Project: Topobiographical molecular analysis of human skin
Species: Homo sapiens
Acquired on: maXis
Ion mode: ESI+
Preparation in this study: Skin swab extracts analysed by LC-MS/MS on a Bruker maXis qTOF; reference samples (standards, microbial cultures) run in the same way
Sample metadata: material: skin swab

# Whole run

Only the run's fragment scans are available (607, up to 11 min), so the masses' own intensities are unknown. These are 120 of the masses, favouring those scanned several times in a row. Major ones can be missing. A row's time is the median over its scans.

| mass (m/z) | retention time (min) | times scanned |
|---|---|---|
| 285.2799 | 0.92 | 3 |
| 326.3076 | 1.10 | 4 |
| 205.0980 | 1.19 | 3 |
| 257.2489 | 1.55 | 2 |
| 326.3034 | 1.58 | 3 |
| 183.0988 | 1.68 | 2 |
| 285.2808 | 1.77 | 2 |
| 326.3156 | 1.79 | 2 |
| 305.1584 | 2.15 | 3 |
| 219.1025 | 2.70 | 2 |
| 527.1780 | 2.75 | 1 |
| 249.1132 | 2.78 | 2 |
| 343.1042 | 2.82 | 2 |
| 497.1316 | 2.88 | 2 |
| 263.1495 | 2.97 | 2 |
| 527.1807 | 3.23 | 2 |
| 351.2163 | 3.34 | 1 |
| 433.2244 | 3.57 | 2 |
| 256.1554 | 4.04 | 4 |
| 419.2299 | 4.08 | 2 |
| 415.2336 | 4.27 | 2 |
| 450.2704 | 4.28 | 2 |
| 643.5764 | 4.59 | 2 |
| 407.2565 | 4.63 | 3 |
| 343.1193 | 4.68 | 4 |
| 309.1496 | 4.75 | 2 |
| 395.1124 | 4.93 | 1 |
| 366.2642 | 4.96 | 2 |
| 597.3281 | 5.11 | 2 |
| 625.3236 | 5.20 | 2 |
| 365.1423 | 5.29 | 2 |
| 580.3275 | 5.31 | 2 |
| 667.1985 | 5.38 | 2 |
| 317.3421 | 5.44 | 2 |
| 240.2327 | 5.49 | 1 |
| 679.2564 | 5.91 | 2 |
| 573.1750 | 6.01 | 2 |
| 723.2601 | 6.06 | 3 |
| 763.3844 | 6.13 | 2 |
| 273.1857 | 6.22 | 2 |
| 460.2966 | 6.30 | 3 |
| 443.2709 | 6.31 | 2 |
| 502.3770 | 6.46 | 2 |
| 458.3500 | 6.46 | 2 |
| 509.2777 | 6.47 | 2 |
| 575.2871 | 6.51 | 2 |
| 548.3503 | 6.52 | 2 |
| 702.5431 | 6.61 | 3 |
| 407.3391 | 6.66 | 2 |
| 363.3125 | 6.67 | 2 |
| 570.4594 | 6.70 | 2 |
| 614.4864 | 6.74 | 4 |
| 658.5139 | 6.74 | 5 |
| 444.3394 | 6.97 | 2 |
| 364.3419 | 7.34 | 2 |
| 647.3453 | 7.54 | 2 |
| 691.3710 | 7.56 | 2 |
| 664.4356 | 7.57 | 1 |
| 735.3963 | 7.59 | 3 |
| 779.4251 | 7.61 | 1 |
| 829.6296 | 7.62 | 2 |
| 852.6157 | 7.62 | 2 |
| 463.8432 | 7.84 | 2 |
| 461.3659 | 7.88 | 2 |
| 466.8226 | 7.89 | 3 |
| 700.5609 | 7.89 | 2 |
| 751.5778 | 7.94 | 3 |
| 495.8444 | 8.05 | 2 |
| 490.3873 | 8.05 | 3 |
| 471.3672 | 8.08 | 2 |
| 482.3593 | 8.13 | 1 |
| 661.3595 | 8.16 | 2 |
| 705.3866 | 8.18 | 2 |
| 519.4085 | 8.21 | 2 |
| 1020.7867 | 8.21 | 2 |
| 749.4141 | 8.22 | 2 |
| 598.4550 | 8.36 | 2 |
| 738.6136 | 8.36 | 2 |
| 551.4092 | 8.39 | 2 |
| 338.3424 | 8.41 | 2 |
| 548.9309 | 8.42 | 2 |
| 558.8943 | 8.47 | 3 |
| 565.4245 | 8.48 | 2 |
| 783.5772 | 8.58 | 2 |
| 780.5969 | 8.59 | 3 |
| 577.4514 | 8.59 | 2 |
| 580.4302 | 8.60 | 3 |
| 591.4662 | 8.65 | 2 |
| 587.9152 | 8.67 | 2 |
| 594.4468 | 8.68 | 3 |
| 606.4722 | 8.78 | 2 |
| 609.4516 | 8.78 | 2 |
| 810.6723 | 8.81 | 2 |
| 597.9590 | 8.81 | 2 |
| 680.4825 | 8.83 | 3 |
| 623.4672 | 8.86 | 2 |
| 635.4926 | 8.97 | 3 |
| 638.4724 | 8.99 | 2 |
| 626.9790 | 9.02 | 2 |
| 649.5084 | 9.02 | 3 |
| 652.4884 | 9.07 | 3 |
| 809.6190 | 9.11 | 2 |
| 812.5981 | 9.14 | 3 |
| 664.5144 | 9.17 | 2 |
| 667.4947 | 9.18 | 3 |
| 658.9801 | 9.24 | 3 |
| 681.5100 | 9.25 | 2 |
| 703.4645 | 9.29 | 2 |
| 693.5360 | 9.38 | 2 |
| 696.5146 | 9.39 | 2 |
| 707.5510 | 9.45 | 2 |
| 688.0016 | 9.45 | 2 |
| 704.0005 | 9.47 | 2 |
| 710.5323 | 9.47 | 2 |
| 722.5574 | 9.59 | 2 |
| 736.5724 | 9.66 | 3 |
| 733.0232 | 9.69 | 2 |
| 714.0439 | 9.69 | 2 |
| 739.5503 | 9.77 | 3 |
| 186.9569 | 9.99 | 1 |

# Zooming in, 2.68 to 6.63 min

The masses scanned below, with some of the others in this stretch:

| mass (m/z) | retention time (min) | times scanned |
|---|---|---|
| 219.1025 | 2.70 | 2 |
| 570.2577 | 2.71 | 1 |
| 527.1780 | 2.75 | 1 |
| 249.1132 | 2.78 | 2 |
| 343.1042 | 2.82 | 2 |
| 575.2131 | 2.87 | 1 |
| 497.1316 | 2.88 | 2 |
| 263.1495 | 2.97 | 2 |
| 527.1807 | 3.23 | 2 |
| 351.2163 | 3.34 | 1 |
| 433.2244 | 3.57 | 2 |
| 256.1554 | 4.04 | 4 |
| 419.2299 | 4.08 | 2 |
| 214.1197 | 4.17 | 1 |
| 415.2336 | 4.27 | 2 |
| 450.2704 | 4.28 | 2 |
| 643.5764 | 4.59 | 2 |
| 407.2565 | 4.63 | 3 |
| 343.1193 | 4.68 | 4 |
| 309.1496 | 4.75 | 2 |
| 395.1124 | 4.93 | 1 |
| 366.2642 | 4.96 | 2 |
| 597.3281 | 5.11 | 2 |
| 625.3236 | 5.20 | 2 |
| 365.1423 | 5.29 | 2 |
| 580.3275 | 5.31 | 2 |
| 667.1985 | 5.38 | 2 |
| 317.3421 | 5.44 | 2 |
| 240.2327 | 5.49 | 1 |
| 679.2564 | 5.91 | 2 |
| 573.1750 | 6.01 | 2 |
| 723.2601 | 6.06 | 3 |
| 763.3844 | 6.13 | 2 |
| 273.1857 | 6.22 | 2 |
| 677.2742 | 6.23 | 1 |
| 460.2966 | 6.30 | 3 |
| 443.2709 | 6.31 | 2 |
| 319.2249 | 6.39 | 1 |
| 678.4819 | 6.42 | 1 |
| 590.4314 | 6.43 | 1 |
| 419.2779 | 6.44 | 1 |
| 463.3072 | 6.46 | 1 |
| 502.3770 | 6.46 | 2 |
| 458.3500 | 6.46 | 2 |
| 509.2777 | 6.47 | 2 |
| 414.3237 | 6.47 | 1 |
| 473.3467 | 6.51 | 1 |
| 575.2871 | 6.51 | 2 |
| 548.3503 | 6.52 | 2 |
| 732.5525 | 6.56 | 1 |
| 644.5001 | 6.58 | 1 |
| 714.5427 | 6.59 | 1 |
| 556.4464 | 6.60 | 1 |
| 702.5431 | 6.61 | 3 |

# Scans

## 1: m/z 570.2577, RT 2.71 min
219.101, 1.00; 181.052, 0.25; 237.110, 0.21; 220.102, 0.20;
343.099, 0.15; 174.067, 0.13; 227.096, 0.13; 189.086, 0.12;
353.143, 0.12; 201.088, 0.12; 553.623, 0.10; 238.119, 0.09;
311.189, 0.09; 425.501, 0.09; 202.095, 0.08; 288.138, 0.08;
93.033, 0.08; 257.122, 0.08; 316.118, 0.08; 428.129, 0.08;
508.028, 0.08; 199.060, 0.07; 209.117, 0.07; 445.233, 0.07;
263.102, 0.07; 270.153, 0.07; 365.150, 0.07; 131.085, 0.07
Best ion formula, uncertain: C27H40NO12+. (p = 0.75).
Peak formulas, by exact mass:
93.033 C6H5O+
131.085 C10H11+
199.060 C9H11O5+
201.088 C13H13O2+
209.117 C12H17O3+
219.101 C13H15O3+
237.110 C13H17O4+
257.122 C9H21O8+
270.153 C10H24NO7+
288.138 C20H18NO+
343.099 C15H19O9+
353.143 C14H25O10+

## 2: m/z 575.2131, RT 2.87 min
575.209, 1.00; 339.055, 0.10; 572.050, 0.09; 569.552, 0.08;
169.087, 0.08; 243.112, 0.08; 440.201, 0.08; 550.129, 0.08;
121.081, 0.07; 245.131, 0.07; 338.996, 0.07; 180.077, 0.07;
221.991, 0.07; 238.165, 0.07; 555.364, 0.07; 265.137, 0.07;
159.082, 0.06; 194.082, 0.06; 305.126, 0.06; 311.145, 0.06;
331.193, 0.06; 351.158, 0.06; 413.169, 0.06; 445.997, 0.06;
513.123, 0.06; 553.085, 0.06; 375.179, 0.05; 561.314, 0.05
Best ion formula, uncertain: C27H36NaO12+. Another ion of the same compound would help confirm this.

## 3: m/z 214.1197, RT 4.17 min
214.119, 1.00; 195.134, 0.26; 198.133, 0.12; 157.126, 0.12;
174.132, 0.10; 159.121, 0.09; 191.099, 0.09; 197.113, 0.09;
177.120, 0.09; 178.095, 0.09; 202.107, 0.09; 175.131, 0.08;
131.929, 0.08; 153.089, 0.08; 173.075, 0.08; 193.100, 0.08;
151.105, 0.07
Best ion formula, uncertain: C12H17NNaO+. Another ion of the same compound would help confirm this.

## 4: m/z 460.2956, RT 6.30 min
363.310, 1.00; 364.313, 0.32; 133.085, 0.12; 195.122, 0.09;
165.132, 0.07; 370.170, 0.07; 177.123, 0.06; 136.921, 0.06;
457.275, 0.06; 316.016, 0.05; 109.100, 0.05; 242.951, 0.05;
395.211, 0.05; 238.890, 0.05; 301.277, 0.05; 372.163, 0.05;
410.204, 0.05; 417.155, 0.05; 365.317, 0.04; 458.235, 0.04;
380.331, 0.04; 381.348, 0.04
[M+NH4]+ of C20H42O8S; a weak lead is CCCCCCCCCCCCOCCOCCOCCOCCOS(=O)(=O)O or something close to it. (p = 0.61).
Peak formulas, by exact mass:
109.100 C8H13+
133.085 C6H13O3+
195.122 C8H19O5+
363.310 C20H43O5+ (H3NO3S lost)

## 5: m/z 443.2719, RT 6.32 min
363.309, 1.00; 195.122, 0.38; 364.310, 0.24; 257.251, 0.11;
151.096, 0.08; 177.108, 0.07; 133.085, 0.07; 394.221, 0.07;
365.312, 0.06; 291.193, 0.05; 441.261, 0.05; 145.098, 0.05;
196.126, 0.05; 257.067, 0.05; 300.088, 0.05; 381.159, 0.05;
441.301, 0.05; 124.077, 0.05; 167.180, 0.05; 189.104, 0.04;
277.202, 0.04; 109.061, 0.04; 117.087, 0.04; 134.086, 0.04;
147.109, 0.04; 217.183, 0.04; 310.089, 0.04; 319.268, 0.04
Elutes with scan 4, and the two masses fit one molecule, C20H42O8S, as [M+NH4]+ there and [M+H]+ here. [M+H]+ of C20H42O8S; a weak lead is CCCCCCCCCCCCOCCOCCOCCOCCOS(=O)(=O)O or something close to it. (p = 0.54).
Peak formulas, by exact mass:
133.085 C6H13O3+
151.096 C6H15O4+
167.180 C12H23+
195.122 C8H19O5+
257.067 C8H17O7S+ (C12H26O lost)
277.202 C14H29O5+ (C6H14O3S lost)
291.193 C18H27O3+
319.268 C18H39O2S+ (C2H4O6 lost)
363.309 C20H43O5+ (SO3 lost)

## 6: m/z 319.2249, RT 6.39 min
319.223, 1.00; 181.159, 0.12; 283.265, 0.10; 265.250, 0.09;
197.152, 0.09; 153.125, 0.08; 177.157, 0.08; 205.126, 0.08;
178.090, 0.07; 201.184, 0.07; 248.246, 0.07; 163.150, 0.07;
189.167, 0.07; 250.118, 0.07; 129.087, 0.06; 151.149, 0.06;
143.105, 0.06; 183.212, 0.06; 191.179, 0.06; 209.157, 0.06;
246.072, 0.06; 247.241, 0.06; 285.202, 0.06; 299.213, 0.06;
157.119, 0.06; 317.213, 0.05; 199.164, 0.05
Composition C18H32NaO3+; not identified further. Another ion of the same compound would help confirm this.

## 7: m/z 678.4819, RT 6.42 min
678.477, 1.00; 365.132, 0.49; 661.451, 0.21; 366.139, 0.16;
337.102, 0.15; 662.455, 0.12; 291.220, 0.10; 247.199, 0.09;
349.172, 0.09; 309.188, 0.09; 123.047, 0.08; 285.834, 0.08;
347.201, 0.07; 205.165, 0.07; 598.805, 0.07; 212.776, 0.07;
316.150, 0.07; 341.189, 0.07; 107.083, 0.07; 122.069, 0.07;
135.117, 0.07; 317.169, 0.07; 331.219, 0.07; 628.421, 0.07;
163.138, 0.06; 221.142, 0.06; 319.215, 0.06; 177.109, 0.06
Best ion formula, uncertain: C35H68NO11+. A better scan would help confirm this.

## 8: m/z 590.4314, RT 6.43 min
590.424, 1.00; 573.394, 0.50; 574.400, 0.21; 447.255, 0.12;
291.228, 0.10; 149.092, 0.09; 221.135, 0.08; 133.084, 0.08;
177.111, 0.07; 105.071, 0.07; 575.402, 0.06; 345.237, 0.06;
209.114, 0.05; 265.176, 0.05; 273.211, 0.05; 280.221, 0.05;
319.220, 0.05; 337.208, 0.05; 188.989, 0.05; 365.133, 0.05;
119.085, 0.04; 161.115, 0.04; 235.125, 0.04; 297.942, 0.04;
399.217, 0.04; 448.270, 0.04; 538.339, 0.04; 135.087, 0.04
Likely formula C31H56O9 ([M+NH4]+, ion C31H60NO9+). A better scan would help confirm this. (p = 0.87).
Peak formulas, by exact mass:
105.071 C8H9+
119.085 C9H11+
161.115 C8H17O3+
209.114 C12H17O3+
221.135 C10H21O5+
265.176 C16H25O3+
291.228 C19H31O2+
447.255 C22H39O9+ (C9H21N lost)
573.394 C31H57O9+ (NH3 lost)
590.424 C31H60NO9+ (precursor)
Ranked candidates for C31H56O9 [M+NH4]+:
CCCCCCCCCc1ccc(OCCOCCOCCOCCOCCOCCOCCOCCO)cc1 (0.42)
CCCCCCC(C)(C)c1ccc(OCCOCCOCCOCCOCCOCCOCCOCCO)cc1 (0.03)
not listed (0.55)

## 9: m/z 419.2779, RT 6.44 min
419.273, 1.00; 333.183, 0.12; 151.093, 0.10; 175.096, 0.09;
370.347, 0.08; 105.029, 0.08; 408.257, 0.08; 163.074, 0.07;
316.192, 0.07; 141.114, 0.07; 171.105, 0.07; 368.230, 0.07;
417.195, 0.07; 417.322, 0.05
Best ion formula, uncertain: C23H40NaO5+. Another ion of the same compound would help confirm this.

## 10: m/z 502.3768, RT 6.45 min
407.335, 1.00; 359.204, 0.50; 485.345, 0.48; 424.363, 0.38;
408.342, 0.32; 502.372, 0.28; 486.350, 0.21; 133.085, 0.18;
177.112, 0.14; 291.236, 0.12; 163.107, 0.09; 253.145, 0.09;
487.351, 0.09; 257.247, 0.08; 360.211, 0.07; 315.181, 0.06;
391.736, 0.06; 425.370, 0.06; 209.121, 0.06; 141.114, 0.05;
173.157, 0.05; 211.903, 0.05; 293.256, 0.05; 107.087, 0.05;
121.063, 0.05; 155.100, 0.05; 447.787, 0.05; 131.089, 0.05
Best ion formula, uncertain: C27H52NO7+. A better scan would help confirm this. (p = 0.83).
Peak formulas, by exact mass:
107.087 C8H11+
121.063 C8H9O+
257.247 C16H33O2+
315.181 C16H27O6+ (C11H25NO lost)
359.204 C18H31O7+ (C9H21N lost)
407.335 C22H47O6+ (C5H5NO lost)
408.342 C25H46NO3+ (C2H6O4 lost)
485.345 C27H49O7+ (NH3 lost)
502.372 C27H52NO7+ (precursor)

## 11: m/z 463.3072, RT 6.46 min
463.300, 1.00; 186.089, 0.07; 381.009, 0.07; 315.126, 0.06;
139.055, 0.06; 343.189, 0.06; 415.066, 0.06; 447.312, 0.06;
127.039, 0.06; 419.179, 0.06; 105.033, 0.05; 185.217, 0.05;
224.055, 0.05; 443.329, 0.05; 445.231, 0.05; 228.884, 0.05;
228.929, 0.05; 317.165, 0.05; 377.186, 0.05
Composition C25H44NaO6+; not identified further. Another ion of the same compound would help confirm this.

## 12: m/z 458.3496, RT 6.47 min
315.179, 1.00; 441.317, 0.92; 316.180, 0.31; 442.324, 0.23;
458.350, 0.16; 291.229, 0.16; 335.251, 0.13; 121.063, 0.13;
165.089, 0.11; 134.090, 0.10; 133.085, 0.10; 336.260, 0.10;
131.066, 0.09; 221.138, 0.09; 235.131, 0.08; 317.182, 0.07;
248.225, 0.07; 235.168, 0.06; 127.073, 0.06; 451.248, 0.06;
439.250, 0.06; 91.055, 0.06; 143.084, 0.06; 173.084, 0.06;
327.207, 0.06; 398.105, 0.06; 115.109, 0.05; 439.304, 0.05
[M+NH4]+ of C25H44O6; a weak lead is CCCCCCC(C)(C)c1ccc(OCCOCCOCCOCCOCCO)cc1 or something close to it. (p = 0.50).
Peak formulas, by exact mass:
91.055 C7H7+
115.109 C7H15O+
121.063 C8H9O+
127.073 C7H11O2+
143.084 C11H11+
165.089 C10H13O2+
235.131 C14H19O3+
235.168 C15H23O2+
315.179 C16H27O6+ (C9H21N lost)
441.317 C25H45O6+ (NH3 lost)
Ranked candidates for C25H44O6 [M+NH4]+:
CCCCCCC(C)(C)c1ccc(OCCOCCOCCOCCOCCO)cc1 (0.42)
CCCCCCCCCc1ccc(OCCOCCOCCOCCOCCO)cc1 (0.06)
CCCCCC(C)(CC)c1ccc(OCCOCCOCCOCCOCCO)cc1 (0.04)
not listed (0.48)

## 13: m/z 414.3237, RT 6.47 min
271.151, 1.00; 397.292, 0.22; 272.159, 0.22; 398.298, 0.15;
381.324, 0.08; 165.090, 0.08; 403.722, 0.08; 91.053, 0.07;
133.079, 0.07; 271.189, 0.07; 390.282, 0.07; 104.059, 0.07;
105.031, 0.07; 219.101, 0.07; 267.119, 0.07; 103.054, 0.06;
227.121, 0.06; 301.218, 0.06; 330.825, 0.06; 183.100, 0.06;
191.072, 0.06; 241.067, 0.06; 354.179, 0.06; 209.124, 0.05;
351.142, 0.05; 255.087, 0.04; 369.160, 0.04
Likely formula C23H40O5 ([M+NH4]+, ion C23H44NO5+). A better scan would help confirm this. (p = 0.84).
Peak formulas, by exact mass:
91.053 C7H7+
103.054 C8H7+
105.031 C7H5O+
165.090 C10H13O2+
183.100 C10H15O3+
219.101 C13H15O3+
271.151 C14H23O5+ (C9H21N lost)
271.189 C15H27O4+ (C8H17NO lost)
397.292 C23H41O5+ (NH3 lost)
Ranked candidates for C23H40O5 [M+NH4]+:
CCCCCCC(C)(C)c1ccc(OCCOCCOCCOCCO)cc1 (0.39)
nonoxynol 4, CCCCCCCCCc1ccc(OCCOCCOCCOCCO)cc1 (0.09)
not listed (0.52)

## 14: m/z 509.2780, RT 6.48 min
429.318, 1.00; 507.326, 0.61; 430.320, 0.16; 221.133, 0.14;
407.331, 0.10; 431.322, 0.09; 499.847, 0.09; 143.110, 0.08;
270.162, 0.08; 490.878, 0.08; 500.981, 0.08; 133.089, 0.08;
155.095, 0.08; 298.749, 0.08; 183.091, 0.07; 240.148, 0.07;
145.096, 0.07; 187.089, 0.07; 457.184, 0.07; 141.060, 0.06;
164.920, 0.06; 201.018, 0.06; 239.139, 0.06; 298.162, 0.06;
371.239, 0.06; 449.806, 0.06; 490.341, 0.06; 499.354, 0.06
[M+Na]+ of C22H46O9S; a weak lead is C12-alkyl-5-ethoxy-sulfate, CCCCCCCCCCCCOCCOCCOCCOCCOCCOS(=O)(=O)O or something close to it. A better scan would help confirm this. (p = 0.56).
Peak formulas, by exact mass:
429.318 C22H46NaO6+ (SO3 lost)

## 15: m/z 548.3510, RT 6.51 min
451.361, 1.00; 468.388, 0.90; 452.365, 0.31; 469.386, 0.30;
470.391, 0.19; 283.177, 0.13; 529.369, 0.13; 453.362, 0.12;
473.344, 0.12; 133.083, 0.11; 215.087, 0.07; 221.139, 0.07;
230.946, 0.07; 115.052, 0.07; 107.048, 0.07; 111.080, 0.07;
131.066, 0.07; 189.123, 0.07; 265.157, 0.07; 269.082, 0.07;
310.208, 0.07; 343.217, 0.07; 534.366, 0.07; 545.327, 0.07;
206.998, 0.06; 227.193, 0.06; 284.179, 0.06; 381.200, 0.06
Best ion formula, uncertain: C24H54NO10S+. A better scan would help confirm this.

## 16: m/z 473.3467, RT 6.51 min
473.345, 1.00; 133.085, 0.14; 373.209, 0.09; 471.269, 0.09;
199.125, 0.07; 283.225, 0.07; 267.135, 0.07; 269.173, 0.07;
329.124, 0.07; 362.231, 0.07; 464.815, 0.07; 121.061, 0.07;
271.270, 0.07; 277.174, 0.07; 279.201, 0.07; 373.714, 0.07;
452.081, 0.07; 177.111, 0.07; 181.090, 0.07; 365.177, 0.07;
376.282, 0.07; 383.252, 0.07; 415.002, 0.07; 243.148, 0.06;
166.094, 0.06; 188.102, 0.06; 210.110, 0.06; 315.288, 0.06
Best ion formula, uncertain: C26H49O7+. A better scan would help confirm this.

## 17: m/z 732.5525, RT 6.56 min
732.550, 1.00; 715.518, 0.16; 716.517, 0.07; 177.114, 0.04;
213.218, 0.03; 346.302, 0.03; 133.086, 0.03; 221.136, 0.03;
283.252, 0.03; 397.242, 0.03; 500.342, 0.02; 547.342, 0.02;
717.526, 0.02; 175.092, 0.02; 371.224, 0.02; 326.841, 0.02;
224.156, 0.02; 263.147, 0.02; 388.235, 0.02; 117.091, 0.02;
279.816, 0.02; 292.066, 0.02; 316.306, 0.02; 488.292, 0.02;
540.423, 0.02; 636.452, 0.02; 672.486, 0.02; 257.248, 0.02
Best ion formula, uncertain: C36H78NO13+. A better scan would help confirm this. (p = 0.71).
Peak formulas, by exact mass:
117.091 C6H13O2+
133.086 C6H13O3+
213.218 C14H29O+
221.136 C10H21O5+
257.248 C16H33O2+
263.147 C12H23O6+
371.224 C16H35O9+
388.235 C19H34NO7+
397.242 C18H37O9+
500.342 C23H50NO10+
672.486 C33H70NO12+ (C3H8O lost)
715.518 C36H75O13+ (NH3 lost)
716.517 C35H74NO13+ (CH4 lost)
732.550 C36H78NO13+ (precursor)

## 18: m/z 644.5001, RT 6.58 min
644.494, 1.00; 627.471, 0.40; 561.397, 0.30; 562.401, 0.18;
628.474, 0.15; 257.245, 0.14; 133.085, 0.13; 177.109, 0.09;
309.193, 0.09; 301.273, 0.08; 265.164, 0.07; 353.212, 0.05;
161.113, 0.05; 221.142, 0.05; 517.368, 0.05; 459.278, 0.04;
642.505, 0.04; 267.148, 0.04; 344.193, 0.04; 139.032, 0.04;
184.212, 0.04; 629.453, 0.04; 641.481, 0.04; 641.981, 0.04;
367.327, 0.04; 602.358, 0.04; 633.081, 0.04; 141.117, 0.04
Best ion formula, uncertain: C32H70NO11+. A better scan would help confirm this. (p = 0.64).
Peak formulas, by exact mass:
133.085 C6H13O3+
257.245 C16H33O2+
265.164 C12H25O6+
301.273 C18H37O3+
344.193 C13H30NO9+
459.278 C20H43O11+ (C12H27N lost)
627.471 C32H67O11+ (NH3 lost)
644.494 C32H70NO11+ (precursor)

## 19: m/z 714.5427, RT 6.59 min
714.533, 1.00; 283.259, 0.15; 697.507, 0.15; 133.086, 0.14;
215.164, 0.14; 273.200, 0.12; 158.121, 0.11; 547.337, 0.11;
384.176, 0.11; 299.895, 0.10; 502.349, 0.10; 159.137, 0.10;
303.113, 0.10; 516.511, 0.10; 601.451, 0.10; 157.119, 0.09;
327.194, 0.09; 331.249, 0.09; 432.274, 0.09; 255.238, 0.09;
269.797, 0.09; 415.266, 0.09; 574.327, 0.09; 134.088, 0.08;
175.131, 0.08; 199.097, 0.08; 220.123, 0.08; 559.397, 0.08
Best ion formula, uncertain: C36H76NO12+. Another ion of the same compound would help confirm this.

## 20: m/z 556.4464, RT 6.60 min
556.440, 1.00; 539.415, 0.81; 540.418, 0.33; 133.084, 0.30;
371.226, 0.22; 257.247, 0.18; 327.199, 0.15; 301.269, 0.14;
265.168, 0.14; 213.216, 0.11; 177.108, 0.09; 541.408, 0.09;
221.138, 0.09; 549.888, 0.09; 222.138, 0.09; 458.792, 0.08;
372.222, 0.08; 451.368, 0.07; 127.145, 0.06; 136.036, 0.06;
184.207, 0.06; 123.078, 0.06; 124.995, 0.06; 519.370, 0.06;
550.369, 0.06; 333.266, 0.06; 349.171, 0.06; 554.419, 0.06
Best ion formula, uncertain: C28H62NO9+. A better scan would help confirm this. (p = 0.66).
Peak formulas, by exact mass:
133.084 C6H13O3+
184.207 C12H26N+
221.138 C10H21O5+
257.247 C16H33O2+
301.269 C18H37O3+
327.199 C14H31O8+
371.226 C16H35O9+ (C12H27N lost)
372.222 C15H34NO9+ (C13H28 lost)
539.415 C28H59O9+ (NH3 lost)
556.440 C28H62NO9+ (precursor)
Ranked candidates for C28H58O9 [M+NH4]+:
Octaethylene glycol monododecyl ether, CCCCCCCCCCCCOCCOCCOCCOCCOCCOCCOCCOCCO (0.29)
not listed (0.71)

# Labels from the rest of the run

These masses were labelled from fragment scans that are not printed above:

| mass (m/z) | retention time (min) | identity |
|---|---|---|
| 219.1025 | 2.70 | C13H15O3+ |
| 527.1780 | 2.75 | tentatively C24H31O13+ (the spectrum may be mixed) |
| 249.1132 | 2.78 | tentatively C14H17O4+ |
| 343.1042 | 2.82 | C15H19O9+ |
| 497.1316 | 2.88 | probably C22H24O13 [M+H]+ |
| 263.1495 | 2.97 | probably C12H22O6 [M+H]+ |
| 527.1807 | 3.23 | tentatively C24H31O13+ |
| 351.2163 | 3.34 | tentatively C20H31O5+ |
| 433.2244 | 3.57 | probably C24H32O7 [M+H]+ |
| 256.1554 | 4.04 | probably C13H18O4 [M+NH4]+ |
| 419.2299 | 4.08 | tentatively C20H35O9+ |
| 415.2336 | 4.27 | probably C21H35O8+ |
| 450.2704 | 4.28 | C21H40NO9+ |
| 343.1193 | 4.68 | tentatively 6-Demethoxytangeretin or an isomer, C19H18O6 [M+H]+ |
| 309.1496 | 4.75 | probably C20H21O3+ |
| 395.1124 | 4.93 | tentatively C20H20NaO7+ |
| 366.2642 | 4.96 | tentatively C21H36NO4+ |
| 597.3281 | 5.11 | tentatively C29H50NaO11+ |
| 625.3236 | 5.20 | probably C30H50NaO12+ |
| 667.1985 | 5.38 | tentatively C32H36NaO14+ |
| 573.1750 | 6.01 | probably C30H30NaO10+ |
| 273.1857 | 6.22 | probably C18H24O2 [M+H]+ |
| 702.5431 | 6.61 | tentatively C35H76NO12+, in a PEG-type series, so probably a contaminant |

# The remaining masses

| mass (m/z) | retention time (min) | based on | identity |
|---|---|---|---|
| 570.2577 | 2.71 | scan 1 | tentatively C27H40NO12+ |
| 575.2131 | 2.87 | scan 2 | tentatively C27H36NaO12+ |
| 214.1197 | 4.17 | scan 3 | tentatively C12H17NNaO+ |
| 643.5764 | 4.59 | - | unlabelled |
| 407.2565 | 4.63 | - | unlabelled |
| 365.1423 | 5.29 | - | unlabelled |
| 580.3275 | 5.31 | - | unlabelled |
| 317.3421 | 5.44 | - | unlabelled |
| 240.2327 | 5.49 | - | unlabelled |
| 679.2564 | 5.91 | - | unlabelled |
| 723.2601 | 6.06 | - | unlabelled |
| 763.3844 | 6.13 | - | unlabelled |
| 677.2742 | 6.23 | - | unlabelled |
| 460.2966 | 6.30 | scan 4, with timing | probably [M+NH4]+ of the molecule that gives 443.2709 (tentatively CCCCCCCCCCCCOCCOCCOCCOCCOS(=O)(=O)O or an isomer), usually a lab contaminant |
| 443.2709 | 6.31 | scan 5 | tentatively CCCCCCCCCCCCOCCOCCOCCOCCOS(=O)(=O)O or an isomer, C20H42O8S [M+H]+, usually a lab contaminant |
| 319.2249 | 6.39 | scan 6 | probably C18H32NaO3+ |
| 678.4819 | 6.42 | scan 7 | tentatively C35H68NO11+ |
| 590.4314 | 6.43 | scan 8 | probably C31H56O9 [M+NH4]+ |
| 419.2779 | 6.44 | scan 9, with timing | probably [M+Na]+ of the molecule that gives 414.3237 (C23H40O5) |
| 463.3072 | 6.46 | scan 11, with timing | probably [M+Na]+ of the molecule that gives 458.3500 (tentatively CCCCCCC(C)(C)c1ccc(OCCOCCOCCOCCOCCO)cc1 or an isomer), usually a lab contaminant |
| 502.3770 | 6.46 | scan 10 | tentatively C27H52NO7+ |
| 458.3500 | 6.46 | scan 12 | tentatively CCCCCCC(C)(C)c1ccc(OCCOCCOCCOCCOCCO)cc1 or an isomer, C25H44O6 [M+NH4]+, usually a lab contaminant |
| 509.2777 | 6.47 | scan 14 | tentatively C12-alkyl-5-ethoxy-sulfate or an isomer, C22H46O9S [M+Na]+, usually a lab contaminant |
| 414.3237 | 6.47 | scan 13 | probably C23H40O5 [M+NH4]+ |
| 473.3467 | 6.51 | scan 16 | tentatively C26H49O7+ |
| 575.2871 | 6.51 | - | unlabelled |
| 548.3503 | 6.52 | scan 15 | tentatively C24H54NO10S+ |
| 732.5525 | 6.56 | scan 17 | tentatively C36H78NO13+ |
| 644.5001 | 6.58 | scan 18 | tentatively C32H70NO11+ |
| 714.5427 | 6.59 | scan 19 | tentatively C36H76NO12+ |
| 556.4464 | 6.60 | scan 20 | tentatively C28H62NO9+ |

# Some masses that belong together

- At 6.31 min, 2 masses probably come from one molecule, tentatively CCCCCCCCCCCCOCCOCCOCCOCCOS(=O)(=O)O or an isomer (C20H42O8S), usually a lab contaminant: 443.2709 [M+H]+ and 460.2966 [M+NH4]+.
- At 6.46 min, 2 masses probably come from one molecule, tentatively CCCCCCC(C)(C)c1ccc(OCCOCCOCCOCCOCCO)cc1 or an isomer (C25H44O6), usually a lab contaminant: 458.3500 [M+NH4]+ and 463.3072 [M+Na]+.
- At 6.47 min, 2 masses probably come from one molecule, C23H40O5: 414.3237 [M+NH4]+ and 419.2779 [M+Na]+.